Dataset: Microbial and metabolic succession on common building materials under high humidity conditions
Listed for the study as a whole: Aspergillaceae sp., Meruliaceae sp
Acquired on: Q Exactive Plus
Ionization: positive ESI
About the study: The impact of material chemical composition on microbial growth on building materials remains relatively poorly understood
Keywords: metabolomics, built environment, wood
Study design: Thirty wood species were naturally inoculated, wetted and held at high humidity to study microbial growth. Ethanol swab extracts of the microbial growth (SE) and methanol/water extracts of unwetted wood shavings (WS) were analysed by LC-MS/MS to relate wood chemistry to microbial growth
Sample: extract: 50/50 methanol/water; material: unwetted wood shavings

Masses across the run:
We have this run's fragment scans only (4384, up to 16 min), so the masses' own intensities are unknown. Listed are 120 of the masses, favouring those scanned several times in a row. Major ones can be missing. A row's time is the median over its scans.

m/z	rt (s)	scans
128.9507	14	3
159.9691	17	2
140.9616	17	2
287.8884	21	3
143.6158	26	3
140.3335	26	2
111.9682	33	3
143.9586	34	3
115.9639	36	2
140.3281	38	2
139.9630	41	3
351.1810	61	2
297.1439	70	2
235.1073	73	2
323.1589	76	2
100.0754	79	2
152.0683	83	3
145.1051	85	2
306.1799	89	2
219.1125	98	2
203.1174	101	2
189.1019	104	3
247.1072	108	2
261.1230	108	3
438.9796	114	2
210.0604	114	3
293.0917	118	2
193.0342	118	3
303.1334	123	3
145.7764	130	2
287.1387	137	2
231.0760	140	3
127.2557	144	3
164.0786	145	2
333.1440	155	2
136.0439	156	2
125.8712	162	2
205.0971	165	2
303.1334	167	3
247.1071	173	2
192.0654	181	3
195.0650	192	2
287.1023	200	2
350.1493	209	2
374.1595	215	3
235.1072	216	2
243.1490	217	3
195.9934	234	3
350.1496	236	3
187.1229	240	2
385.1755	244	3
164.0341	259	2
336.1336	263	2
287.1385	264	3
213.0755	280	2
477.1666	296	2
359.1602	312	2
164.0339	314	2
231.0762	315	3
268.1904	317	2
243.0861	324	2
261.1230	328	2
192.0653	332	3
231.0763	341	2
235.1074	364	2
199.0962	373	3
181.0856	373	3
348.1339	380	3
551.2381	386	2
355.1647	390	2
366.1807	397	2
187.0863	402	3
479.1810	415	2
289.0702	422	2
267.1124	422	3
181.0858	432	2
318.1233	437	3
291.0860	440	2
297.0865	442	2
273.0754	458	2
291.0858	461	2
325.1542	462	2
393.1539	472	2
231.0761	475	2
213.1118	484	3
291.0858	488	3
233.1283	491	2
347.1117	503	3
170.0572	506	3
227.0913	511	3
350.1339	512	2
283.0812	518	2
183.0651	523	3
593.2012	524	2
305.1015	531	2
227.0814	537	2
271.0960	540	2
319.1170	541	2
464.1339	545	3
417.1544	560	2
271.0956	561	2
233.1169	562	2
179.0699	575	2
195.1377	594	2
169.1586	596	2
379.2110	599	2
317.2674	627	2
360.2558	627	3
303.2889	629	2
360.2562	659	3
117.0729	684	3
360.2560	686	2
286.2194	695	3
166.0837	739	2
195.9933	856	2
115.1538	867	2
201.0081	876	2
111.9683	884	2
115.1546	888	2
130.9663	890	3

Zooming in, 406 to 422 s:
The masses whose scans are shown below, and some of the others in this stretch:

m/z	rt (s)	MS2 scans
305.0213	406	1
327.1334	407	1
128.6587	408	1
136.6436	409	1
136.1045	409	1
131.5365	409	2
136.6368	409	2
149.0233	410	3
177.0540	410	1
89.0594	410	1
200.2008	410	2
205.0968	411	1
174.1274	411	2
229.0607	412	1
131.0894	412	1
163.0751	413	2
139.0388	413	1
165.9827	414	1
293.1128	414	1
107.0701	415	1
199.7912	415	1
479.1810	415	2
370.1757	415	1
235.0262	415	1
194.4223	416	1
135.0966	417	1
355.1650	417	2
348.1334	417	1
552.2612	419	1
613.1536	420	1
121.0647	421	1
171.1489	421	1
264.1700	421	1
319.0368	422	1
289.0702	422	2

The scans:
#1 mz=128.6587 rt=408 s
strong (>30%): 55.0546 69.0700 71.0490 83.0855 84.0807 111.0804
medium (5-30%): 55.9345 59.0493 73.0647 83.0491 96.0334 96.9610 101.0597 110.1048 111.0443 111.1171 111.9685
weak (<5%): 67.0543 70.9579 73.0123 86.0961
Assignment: Formula: undetermined. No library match.

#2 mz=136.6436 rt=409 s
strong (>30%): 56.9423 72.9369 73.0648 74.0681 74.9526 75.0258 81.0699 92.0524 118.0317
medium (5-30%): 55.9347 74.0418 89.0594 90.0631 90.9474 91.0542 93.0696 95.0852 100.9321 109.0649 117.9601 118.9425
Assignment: Formula: undetermined. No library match.

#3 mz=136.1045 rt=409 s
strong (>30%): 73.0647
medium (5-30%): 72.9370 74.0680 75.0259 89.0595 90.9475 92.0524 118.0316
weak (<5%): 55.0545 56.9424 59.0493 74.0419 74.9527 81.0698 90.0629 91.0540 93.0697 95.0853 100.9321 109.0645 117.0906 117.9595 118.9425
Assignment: Likely 2-(2-Ethoxyethoxy)ethanol, CCOCCOCCO (C6H14O3, [M+H]+). The selected precursor is its M+1 isotope peak.

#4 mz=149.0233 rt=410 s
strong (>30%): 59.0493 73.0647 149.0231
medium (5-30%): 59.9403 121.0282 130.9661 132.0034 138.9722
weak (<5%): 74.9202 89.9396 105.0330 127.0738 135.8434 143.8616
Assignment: Ion formula probably C8H5O3+. May be an in-source fragment.

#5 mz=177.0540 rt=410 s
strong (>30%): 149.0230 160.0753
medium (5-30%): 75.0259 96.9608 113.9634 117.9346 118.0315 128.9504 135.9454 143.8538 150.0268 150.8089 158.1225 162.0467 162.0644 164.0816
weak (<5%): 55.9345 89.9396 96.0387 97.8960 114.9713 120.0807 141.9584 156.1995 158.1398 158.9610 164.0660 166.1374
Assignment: Ion formula probably C10H9O3+. Some main peaks are unassigned, so the spectrum may be mixed.

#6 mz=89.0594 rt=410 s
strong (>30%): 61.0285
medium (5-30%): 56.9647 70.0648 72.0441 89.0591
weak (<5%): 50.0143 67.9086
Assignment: Composition C4H9O2+; not identified further. May be an in-source fragment.
Peak formulas, by exact mass: 61.0285 C2H5O2+; 89.0591 precursor

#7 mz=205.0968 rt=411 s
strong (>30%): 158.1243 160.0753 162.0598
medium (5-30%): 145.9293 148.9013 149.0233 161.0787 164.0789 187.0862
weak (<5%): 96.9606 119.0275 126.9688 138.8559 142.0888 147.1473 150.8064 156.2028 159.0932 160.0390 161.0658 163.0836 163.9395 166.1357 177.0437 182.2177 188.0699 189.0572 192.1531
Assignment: Composition C11H13N2O2+; not identified further.
Peak formulas, by exact mass: 160.0753 C10H10NO+; 187.0862 C11H11N2O+; 188.0699 C11H10NO2+

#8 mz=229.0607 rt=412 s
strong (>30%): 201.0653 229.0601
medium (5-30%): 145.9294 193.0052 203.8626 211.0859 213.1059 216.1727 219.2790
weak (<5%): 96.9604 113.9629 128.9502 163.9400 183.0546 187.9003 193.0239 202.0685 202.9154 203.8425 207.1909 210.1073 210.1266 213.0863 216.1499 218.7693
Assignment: Ion formula probably C12H9N2O3+.
Peak formulas, by exact mass: 201.0653 C11H9N2O2+; 229.0601 precursor
Chance of each structure for C12H8N2O3 [M+H]+: N#CC(O)c1cc2cc(C=O)ccc2c(=O)[nH]1: 13%; other: 87%

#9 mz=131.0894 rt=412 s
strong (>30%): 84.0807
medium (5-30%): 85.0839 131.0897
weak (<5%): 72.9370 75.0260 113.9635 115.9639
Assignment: C6H12NO2+; most likely C6H11NO2 as [M+H]+. No structure assigned. The selected precursor is its M+1 isotope peak.

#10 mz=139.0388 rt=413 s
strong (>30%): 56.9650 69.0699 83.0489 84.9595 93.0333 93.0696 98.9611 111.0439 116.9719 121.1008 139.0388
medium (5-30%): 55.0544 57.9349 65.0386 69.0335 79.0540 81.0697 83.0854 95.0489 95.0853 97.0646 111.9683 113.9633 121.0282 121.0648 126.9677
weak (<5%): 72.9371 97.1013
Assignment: Composition C7H7O3+; not identified further.

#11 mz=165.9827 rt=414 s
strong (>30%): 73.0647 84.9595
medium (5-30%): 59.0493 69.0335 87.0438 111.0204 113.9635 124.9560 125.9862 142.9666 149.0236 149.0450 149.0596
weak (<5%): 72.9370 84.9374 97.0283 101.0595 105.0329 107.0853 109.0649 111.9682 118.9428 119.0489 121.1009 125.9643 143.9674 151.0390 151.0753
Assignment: Likely inorganic or metal-containing ion. A better scan would help confirm this.

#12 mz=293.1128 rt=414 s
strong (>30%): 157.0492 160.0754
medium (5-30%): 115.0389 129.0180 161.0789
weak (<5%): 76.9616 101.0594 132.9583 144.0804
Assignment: C14H17N2O5+; most likely C14H16N2O5 as [M+H]+. No structure assigned.
Peak formulas, by exact mass: 115.0389 C5H7O3+; 129.0180 C5H5O4+; 157.0492 C7H9O4+; 160.0754 C10H10NO+
Chance of each structure for C14H16N2O5 [M+H]+: O=C(O)CC(NCCc1c[nH]c2ccc(O)cc12)C(=O)O (in silico): 15%; O=C(CO)N(CCc1c[nH]c2ccc(O)cc12)C(=O)CO: 4%; other: 81%

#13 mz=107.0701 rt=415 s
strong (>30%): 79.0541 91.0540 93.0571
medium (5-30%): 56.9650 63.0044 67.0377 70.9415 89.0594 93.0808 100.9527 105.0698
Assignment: Composition C4H11O3+; not identified further. Some main peaks are unassigned, so the spectrum may be mixed.

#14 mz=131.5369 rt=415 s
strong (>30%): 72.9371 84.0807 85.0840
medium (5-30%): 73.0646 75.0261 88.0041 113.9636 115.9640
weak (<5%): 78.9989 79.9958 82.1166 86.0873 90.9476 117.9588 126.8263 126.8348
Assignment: Formula: undetermined. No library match.

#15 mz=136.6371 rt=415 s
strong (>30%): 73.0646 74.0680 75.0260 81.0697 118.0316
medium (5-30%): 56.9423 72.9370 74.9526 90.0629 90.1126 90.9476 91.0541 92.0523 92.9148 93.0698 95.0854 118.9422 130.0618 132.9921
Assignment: Formula: undetermined. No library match.

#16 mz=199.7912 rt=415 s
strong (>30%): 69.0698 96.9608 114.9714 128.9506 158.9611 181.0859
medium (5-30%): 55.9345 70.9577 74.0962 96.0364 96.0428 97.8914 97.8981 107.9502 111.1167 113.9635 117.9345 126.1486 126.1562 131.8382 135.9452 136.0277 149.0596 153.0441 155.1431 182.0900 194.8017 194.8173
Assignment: Formula: undetermined. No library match.

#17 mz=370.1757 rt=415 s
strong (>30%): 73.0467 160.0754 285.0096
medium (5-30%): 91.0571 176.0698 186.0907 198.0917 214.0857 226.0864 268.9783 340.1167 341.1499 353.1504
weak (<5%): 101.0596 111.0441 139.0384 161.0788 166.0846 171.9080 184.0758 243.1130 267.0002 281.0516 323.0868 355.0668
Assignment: Ion formula probably C20H24N3O4+.
Peak formulas, by exact mass: 111.0441 C6H7O2+; 160.0754 C10H10NO+; 176.0698 C10H10NO2+; 184.0758 C12H10NO+; 186.0907 C12H12NO+; 198.0917 C13H12NO+; 214.0857 C13H12NO2+; 226.0864 C14H12NO2+; 341.1499 C19H21N2O4+; 353.1504 C20H21N2O4+

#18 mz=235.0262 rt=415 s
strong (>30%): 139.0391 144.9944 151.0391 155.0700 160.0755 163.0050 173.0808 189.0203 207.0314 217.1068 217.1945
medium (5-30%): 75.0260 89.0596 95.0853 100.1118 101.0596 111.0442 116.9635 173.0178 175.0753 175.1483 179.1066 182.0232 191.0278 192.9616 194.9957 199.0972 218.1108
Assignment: Neutral losses: CO to 207.0314, CH2O2 to 189.0203, SO3 to 155.0700. By mass alone: 155.0700 C8H11O3+, 139.0391 C7H7O3+, 111.0442 C6H7O2+, 101.0596 C5H9O2+, 95.0853 C7H11+, 89.0596 C4H9O2+. Often a marker: 89.0596 (polyethylene glycol unit); isomers are possible. Formula: undetermined. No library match.

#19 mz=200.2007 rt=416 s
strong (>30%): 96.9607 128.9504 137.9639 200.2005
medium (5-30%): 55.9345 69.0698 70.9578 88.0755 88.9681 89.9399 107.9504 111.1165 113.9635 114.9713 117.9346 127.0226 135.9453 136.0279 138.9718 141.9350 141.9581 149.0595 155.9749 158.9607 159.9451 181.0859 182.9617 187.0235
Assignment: Ion formula probably C12H26NO+. A better scan would help confirm this. Some main peaks are unassigned, so the spectrum may be mixed.

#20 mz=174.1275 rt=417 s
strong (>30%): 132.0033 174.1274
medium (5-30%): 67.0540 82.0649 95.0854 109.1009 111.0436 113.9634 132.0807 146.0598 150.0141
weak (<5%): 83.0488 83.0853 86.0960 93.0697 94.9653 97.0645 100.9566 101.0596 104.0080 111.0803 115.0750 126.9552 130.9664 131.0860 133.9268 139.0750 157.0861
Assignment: Ion formula probably C12H16N+. A better scan would help confirm this.

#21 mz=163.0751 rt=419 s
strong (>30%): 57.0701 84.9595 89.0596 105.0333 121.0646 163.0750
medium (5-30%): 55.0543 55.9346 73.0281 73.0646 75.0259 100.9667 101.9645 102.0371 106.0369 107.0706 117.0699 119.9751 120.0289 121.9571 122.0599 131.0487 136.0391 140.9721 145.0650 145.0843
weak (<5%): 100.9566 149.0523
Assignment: C10H11O2+; most likely C10H10O2 as [M+H]+. No structure assigned.
Peak formulas, by exact mass: 55.0543 C4H7+; 73.0281 C3H5O2+; 105.0333 C7H5O+; 117.0699 C9H9+; 121.0646 C8H9O+; 131.0487 C9H7O+; 145.0650 C10H9O+; 163.0750 precursor
Chance of each structure for C10H10O2 [M+H]+: Benzoylacetone, CC(=O)CC(=O)c1ccccc1: 34%; other: 66%

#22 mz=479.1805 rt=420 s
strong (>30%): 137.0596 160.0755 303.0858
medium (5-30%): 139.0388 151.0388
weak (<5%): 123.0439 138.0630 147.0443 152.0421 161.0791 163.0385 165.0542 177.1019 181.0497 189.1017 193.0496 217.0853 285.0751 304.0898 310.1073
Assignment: Candidate ion formulas, none certain: C26H27N2O7+ 0.53; C18H31N4O9S+ 0.09. If right, neutral C26H26N2O7, [M+H]+. If C26H27N2O7+: assigned product ions: 303.0858 C16H15O6+, 160.0755 C10H10NO+, 151.0388 C8H7O3+, 139.0388 C7H7O3+, 137.0596 C8H9O2+. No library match.

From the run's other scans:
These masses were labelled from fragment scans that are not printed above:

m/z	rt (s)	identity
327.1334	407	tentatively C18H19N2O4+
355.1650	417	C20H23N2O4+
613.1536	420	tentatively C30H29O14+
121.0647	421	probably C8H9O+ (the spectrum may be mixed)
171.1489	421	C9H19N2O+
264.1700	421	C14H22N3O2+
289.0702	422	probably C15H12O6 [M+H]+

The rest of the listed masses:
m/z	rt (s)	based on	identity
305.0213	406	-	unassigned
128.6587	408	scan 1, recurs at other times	unassigned (perhaps background, or a peak's tail)
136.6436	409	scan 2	unassigned
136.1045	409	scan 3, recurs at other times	perhaps an isotope peak of C6H15O3+ (perhaps background, or a peak's tail)
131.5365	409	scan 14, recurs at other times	unassigned (perhaps background, or a peak's tail)
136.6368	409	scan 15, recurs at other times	unassigned (perhaps background, or a peak's tail)
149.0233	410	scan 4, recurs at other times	tentatively C8H5O3+ (perhaps background, or a peak's tail)
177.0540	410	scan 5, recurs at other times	tentatively C10H9O3+ (the spectrum may be mixed) (perhaps background, or a peak's tail)
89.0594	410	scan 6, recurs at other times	C4H9O2+ (perhaps background, or a peak's tail)
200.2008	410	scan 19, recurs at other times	tentatively C12H26NO+ (the spectrum may be mixed) (perhaps background, or a peak's tail)
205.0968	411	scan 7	C11H13N2O2+
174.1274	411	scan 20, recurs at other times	tentatively C12H16N+ (perhaps background, or a peak's tail)
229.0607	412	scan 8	tentatively C12H9N2O3+
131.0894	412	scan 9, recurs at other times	perhaps an isotope peak of C6H12NO2+ (perhaps background, or a peak's tail)
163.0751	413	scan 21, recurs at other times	probably C10H10O2 [M+H]+ (perhaps background, or a peak's tail)
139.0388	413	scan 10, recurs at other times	probably C7H7O3+ (perhaps background, or a peak's tail)
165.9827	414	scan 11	probably an inorganic or metal-containing ion
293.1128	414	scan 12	probably C14H16N2O5 [M+H]+
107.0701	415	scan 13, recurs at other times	probably C4H11O3+ (the spectrum may be mixed) (perhaps background, or a peak's tail)
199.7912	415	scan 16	unassigned
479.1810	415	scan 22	unassigned
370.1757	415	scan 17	tentatively C20H24N3O4+
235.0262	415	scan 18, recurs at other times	unassigned (perhaps background, or a peak's tail)
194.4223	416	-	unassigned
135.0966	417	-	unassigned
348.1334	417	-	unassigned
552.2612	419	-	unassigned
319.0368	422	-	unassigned